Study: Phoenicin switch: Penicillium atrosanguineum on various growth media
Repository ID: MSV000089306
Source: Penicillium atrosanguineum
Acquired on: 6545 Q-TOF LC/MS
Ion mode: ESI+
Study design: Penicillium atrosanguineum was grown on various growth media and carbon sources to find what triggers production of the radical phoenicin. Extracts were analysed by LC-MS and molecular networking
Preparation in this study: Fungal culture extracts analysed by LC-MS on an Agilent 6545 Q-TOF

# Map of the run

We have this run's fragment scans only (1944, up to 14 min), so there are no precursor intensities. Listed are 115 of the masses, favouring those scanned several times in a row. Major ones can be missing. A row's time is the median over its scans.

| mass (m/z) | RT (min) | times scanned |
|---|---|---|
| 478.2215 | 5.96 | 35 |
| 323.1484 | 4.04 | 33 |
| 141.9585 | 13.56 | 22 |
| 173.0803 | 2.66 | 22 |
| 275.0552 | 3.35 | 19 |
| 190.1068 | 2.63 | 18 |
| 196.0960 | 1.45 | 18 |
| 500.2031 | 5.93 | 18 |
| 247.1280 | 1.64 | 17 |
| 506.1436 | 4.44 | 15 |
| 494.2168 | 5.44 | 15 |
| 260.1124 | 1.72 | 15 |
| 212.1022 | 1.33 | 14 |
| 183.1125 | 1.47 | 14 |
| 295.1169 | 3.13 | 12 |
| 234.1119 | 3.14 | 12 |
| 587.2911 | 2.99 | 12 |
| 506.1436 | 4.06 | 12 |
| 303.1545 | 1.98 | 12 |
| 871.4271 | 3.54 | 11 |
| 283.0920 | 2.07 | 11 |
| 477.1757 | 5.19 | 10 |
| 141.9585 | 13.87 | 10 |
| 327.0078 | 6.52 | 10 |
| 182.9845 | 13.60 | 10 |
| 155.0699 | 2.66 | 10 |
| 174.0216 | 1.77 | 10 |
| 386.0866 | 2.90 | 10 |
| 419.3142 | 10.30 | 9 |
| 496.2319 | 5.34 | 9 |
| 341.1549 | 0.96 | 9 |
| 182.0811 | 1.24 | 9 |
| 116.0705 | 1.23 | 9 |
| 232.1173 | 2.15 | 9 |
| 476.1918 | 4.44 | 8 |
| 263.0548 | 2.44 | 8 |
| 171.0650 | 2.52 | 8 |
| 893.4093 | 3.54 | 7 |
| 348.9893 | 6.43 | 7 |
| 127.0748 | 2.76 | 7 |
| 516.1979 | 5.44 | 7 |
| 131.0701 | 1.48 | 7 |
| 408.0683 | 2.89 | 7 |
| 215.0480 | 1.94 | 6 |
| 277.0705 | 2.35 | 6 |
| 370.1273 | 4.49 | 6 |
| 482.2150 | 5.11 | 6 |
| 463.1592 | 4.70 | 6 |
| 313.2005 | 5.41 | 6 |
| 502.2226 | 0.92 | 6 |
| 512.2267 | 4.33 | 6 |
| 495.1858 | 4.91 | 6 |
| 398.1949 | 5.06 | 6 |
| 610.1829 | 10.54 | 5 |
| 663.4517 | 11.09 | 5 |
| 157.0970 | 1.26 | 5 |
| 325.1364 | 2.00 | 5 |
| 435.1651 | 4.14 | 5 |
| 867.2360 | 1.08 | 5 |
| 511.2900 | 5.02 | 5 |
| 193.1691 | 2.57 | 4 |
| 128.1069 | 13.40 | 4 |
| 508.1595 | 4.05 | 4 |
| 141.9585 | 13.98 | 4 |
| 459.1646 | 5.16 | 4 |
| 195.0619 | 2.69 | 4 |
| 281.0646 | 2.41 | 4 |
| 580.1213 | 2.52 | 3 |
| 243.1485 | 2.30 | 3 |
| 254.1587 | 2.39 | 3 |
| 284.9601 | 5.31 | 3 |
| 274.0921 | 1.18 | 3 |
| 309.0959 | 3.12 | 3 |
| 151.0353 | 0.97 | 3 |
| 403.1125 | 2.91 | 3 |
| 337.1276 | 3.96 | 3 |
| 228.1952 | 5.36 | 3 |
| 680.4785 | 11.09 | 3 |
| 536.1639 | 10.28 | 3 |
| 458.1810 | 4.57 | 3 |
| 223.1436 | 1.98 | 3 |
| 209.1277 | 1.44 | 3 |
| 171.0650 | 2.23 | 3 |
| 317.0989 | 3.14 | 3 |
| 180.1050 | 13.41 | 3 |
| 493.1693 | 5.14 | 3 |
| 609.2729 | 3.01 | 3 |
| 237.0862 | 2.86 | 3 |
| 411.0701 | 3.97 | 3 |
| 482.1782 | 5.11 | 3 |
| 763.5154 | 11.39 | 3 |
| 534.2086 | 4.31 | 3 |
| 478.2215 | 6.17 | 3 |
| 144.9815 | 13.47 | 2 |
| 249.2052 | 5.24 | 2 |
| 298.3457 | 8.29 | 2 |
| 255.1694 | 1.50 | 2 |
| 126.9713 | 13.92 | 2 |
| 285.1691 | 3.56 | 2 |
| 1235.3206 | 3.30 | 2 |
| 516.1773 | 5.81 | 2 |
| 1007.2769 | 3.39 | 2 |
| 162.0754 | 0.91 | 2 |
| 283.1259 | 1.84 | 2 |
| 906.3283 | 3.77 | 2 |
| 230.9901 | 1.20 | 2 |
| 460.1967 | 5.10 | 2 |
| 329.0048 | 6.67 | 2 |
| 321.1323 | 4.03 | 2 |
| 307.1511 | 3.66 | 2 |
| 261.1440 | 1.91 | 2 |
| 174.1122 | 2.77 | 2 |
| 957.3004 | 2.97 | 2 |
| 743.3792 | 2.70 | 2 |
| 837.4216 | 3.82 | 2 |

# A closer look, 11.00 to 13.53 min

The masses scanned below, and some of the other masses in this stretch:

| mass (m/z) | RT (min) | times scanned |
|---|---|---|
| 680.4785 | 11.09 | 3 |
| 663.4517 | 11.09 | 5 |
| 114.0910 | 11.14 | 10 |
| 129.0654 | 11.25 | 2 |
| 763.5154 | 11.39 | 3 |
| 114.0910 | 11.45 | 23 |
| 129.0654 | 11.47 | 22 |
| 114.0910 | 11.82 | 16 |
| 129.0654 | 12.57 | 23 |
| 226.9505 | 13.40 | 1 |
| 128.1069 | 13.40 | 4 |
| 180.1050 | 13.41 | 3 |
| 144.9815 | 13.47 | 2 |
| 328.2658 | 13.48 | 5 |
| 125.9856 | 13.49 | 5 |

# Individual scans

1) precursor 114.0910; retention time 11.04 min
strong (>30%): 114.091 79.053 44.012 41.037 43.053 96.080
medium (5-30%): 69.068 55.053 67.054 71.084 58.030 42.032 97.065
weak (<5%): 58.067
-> Losses from the precursor: H2O to 96.080, H2O + NH3 to 79.053, HNCO to 71.084, C4H8 to 58.030. Ion formula C6H12NO+; adduct and structure open. A better scan would help confirm this.

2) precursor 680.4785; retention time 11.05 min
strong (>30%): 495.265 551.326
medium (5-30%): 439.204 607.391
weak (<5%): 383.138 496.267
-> Tentatively Tris(2,4-di-tert-butylphenyl)phosphate, CC(C)(C)c1ccc(OP(=O)(Oc2ccc(C(C)(C)C)cc2C(C)(C)C)Oc2ccc(C(C)(C)C)cc2C(C)(C)C)c(C(C)(C)C)c1 or a related isomer (C42H63O4P, [M+NH4]+).
Ranked candidates for C42H63O4P [M+NH4]+:
Tris(2,4-di-tert-butylphenyl)phosphate, CC(C)(C)c1ccc(OP(=O)(Oc2ccc(C(C)(C)C)cc2C(C)(C)C)Oc2ccc(C(C)(C)C)cc2C(C)(C)C)c(C(C)(C)C)c1 0.47
tris(3,5-ditert-butylphenyl) phosphate, CC(C)(C)c1cc(OP(=O)(Oc2cc(C(C)(C)C)cc(C(C)(C)C)c2)Oc2cc(C(C)(C)C)cc(C(C)(C)C)c2)cc(C(C)(C)C)c1 0.03
none of these 0.50

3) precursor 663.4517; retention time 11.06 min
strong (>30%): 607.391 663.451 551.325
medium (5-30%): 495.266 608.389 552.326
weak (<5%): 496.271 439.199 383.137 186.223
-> Elutes with scan 2, and together they fit one molecule, C42H63O4P, as [M+NH4]+ there and [M+H]+ here. [M+H]+ of C42H63O4P, probably Tris(2,4-di-tert-butylphenyl)phosphate, CC(C)(C)c1ccc(OP(=O)(Oc2ccc(C(C)(C)C)cc2C(C)(C)C)Oc2ccc(C(C)(C)C)cc2C(C)(C)C)c(C(C)(C)C)c1.

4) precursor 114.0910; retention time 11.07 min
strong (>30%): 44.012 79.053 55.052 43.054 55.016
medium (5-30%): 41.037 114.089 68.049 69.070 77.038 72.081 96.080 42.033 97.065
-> Losses from the precursor: H2O + NH3 to 79.053, C2H2O to 72.081, CH3NO to 69.070, C2H6O to 68.049. [M+H]+ of C6H11NO, probably Caprolactam, OC1=NCCCCC1. Likely class: Lactams. A better scan would help confirm this.
Ranked candidates for C6H11NO [M+H]+:
Caprolactam, OC1=NCCCCC1 0.76
Cyclohexanone oxime, ON=C1CCCCC1 0.08
none of these 0.16

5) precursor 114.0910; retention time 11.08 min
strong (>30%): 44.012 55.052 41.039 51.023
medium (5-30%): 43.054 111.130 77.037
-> Ion formula C6H12NO+; adduct and structure open.

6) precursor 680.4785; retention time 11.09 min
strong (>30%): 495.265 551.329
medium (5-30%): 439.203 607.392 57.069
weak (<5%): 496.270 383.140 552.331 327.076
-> Elutes with scan 3, and together they fit one molecule, C42H63O4P, as [M+H]+ there and [M+NH4]+ here. Tentatively Tris(2,4-di-tert-butylphenyl)phosphate, CC(C)(C)c1ccc(OP(=O)(Oc2ccc(C(C)(C)C)cc2C(C)(C)C)Oc2ccc(C(C)(C)C)cc2C(C)(C)C)c(C(C)(C)C)c1 or a related isomer (C42H63O4P, [M+NH4]+).
Ranked candidates for C42H63O4P [M+NH4]+:
Tris(2,4-di-tert-butylphenyl)phosphate, CC(C)(C)c1ccc(OP(=O)(Oc2ccc(C(C)(C)C)cc2C(C)(C)C)Oc2ccc(C(C)(C)C)cc2C(C)(C)C)c(C(C)(C)C)c1 0.47
tris(3,5-ditert-butylphenyl) phosphate, CC(C)(C)c1cc(OP(=O)(Oc2cc(C(C)(C)C)cc(C(C)(C)C)c2)Oc2cc(C(C)(C)C)cc(C(C)(C)C)c2)cc(C(C)(C)C)c1 0.03
none of these 0.50

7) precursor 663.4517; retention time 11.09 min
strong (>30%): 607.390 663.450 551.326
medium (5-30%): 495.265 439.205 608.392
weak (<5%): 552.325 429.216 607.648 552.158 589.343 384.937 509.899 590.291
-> Elutes with scan 2, and the two masses fit one molecule, C42H63O4P, as [M+NH4]+ there and [M+H]+ here. Losses from the precursor: C4H8 to 607.390. [M+H]+ of C42H63O4P, probably Tris(2,4-di-tert-butylphenyl)phosphate, CC(C)(C)c1ccc(OP(=O)(Oc2ccc(C(C)(C)C)cc2C(C)(C)C)Oc2ccc(C(C)(C)C)cc2C(C)(C)C)c(C(C)(C)C)c1. Likely class: Organic phosphoric acids and derivatives.
Ranked candidates for C42H63O4P [M+H]+:
Tris(2,4-di-tert-butylphenyl)phosphate, CC(C)(C)c1ccc(OP(=O)(Oc2ccc(C(C)(C)C)cc2C(C)(C)C)Oc2ccc(C(C)(C)C)cc2C(C)(C)C)c(C(C)(C)C)c1 0.76
none of these 0.24

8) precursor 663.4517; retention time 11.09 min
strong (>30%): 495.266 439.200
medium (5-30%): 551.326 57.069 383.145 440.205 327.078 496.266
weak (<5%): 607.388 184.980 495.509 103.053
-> Elutes with scan 2, and the two masses fit one molecule, C42H63O4P, as [M+NH4]+ there and [M+H]+ here. [M+H]+ of C42H63O4P, probably Tris(2,4-di-tert-butylphenyl)phosphate, CC(C)(C)c1ccc(OP(=O)(Oc2ccc(C(C)(C)C)cc2C(C)(C)C)Oc2ccc(C(C)(C)C)cc2C(C)(C)C)c(C(C)(C)C)c1. Likely class: Organic phosphoric acids and derivatives.
Ranked candidates for C42H63O4P [M+H]+:
Tris(2,4-di-tert-butylphenyl)phosphate, CC(C)(C)c1ccc(OP(=O)(Oc2ccc(C(C)(C)C)cc2C(C)(C)C)Oc2ccc(C(C)(C)C)cc2C(C)(C)C)c(C(C)(C)C)c1 0.81
none of these 0.19

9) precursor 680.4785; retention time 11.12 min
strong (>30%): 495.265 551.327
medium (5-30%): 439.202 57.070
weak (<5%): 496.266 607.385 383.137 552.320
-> Elutes with scan 3, and together they fit one molecule, C42H63O4P, as [M+H]+ there and [M+NH4]+ here. Tentatively Tris(2,4-di-tert-butylphenyl)phosphate, CC(C)(C)c1ccc(OP(=O)(Oc2ccc(C(C)(C)C)cc2C(C)(C)C)Oc2ccc(C(C)(C)C)cc2C(C)(C)C)c(C(C)(C)C)c1 or a related isomer (C42H63O4P, [M+NH4]+).
Ranked candidates for C42H63O4P [M+NH4]+:
Tris(2,4-di-tert-butylphenyl)phosphate, CC(C)(C)c1ccc(OP(=O)(Oc2ccc(C(C)(C)C)cc2C(C)(C)C)Oc2ccc(C(C)(C)C)cc2C(C)(C)C)c(C(C)(C)C)c1 0.47
tris(3,5-ditert-butylphenyl) phosphate, CC(C)(C)c1cc(OP(=O)(Oc2cc(C(C)(C)C)cc(C(C)(C)C)c2)Oc2cc(C(C)(C)C)cc(C(C)(C)C)c2)cc(C(C)(C)C)c1 0.03
none of these 0.50

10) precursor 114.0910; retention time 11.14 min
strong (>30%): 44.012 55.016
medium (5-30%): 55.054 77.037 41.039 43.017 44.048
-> [M+H]+ of C6H11NO, probably Caprolactam, OC1=NCCCCC1. Likely class: Lactams.
Ranked candidates for C6H11NO [M+H]+:
Caprolactam, OC1=NCCCCC1 0.82
hex-5-enamide, C=CCCCC(N)=O 0.05
none of these 0.13

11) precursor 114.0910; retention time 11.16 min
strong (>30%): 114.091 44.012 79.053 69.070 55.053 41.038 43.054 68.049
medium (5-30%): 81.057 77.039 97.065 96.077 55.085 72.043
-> Losses from the precursor: NH3 to 97.065, H2O + NH3 to 79.053, CH3NO to 69.070, C2H6O to 68.049. [M+H]+ of C6H11NO, probably Caprolactam, OC1=NCCCCC1. Likely class: Lactams. A better scan would help confirm this.
Ranked candidates for C6H11NO [M+H]+:
Caprolactam, OC1=NCCCCC1 0.76
Cyclohexanone oxime, ON=C1CCCCC1 0.08
none of these 0.16

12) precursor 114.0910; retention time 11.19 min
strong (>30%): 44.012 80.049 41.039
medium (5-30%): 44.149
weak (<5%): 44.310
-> Likely Caprolactam, OC1=NCCCCC1 or a close isomer (C6H11NO, [M+H]+).
Ranked candidates for C6H11NO [M+H]+:
Caprolactam, OC1=NCCCCC1 0.41
Cyclohexanone oxime, ON=C1CCCCC1 0.07
none of these 0.52

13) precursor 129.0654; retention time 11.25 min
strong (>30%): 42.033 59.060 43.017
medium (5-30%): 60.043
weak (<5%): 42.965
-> Best ion formula, uncertain: C5H9N2O2+. The call may need more than this one scan.

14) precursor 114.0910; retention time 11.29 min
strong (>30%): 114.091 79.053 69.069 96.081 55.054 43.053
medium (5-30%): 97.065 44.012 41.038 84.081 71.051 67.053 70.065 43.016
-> Losses from the precursor: NH3 to 97.065, H2O to 96.081, H2O + NH3 to 79.053, CH3NO to 69.069. Tentatively Caprolactam, OC1=NCCCCC1 (C6H11NO, [M+H]+).
Ranked candidates for C6H11NO [M+H]+:
Caprolactam, OC1=NCCCCC1 0.56
Cyclohexanone oxime, ON=C1CCCCC1 0.07
none of these 0.37

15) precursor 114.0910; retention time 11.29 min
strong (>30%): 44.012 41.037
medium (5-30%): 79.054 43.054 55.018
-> Losses from the precursor: H2O + NH3 to 79.054. [M+H]+ of C6H11NO, probably Caprolactam, OC1=NCCCCC1. Likely class: Lactams. A better scan would help confirm this.
Ranked candidates for C6H11NO [M+H]+:
Caprolactam, OC1=NCCCCC1 0.87
Cyclohexanone oxime, ON=C1CCCCC1 0.03
none of these 0.10

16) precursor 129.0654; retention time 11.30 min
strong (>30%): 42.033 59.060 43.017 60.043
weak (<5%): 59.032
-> Best ion formula, uncertain: C5H9N2O2+. The call may need more than this one scan.

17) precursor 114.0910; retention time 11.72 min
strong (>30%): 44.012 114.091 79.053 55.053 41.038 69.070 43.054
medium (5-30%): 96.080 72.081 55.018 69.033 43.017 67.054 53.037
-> Losses from the precursor: H2O to 96.080, H2O + NH3 to 79.053, C2H2O to 72.081, CH3NO to 69.070. Best structure, with high confidence: Caprolactam, OC1=NCCCCC1 (C6H11NO, [M+H]+). Likely class: Lactams.
Ranked candidates for C6H11NO [M+H]+:
Caprolactam, OC1=NCCCCC1 0.94
Cyclohexanone oxime, ON=C1CCCCC1 0.03
none of these 0.03

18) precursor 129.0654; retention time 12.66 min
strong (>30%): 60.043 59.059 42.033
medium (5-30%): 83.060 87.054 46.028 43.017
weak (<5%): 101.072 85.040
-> Losses from the precursor: C2H2O to 87.054, CH2O2 to 83.060. Best ion formula, uncertain: C5H9N2O2+. The call may need more than this one scan.

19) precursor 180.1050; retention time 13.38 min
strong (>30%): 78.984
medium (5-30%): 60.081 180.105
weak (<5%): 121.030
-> Best ion formula, uncertain: C7H18NO2S+.

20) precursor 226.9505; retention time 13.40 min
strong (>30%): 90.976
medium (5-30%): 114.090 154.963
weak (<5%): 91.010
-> Reads as salt cluster ion.

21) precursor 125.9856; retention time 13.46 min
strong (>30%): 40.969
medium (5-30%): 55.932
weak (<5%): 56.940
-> Reads as inorganic or metal-containing ion. A better scan would help confirm this.

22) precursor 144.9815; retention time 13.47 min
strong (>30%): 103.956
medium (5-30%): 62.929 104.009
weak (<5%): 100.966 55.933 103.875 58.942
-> Reads as inorganic or metal-containing ion.

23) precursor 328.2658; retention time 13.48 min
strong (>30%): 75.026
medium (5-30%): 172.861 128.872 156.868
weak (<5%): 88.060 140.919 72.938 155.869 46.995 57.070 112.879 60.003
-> Ranked ion formulas (unconfirmed): C19H38NOS+, score 0.10.

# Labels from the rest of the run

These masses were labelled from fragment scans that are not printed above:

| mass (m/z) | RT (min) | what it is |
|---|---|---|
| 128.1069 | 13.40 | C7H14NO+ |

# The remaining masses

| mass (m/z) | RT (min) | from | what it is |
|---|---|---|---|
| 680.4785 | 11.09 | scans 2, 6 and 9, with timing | probably [M+NH4]+ of the molecule that gives 663.4517 (likely Tris(2,4-di-tert-butylphenyl)phosphate), usually a lab contaminant |
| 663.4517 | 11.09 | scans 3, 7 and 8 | likely Tris(2,4-di-tert-butylphenyl)phosphate, C42H63O4P [M+H]+, usually a lab contaminant |
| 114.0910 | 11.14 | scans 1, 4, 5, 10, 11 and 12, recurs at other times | likely Caprolactam, C6H11NO [M+H]+, usually a lab contaminant (perhaps background, or a peak's tail) |
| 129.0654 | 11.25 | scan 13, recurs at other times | tentatively C5H9N2O2+ (perhaps background, or a peak's tail) |
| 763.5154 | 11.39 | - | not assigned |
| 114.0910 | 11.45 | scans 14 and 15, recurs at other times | likely Caprolactam, C6H11NO [M+H]+, usually a lab contaminant (perhaps background, or a peak's tail) |
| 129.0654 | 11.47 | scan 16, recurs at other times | tentatively C5H9N2O2+ (perhaps background, or a peak's tail) |
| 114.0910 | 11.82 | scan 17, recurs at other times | Caprolactam, C6H11NO [M+H]+, usually a lab contaminant (perhaps background, or a peak's tail) |
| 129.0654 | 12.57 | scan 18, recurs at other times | tentatively C5H9N2O2+ (perhaps background, or a peak's tail) |
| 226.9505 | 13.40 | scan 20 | probably a salt cluster ion |
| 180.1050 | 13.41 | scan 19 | tentatively C7H18NO2S+ |
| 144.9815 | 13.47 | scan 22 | probably an inorganic or metal-containing ion |
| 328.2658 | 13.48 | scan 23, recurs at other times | not assigned (perhaps background, or a peak's tail) |
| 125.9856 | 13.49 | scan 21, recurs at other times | probably an inorganic or metal-containing ion (perhaps background, or a peak's tail) |

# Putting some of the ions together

- At 11.09 min, 2 masses probably come from one molecule, likely Tris(2,4-di-tert-butylphenyl)phosphate (C42H63O4P), usually a lab contaminant: 663.4517 [M+H]+ and 680.4785 [M+NH4]+.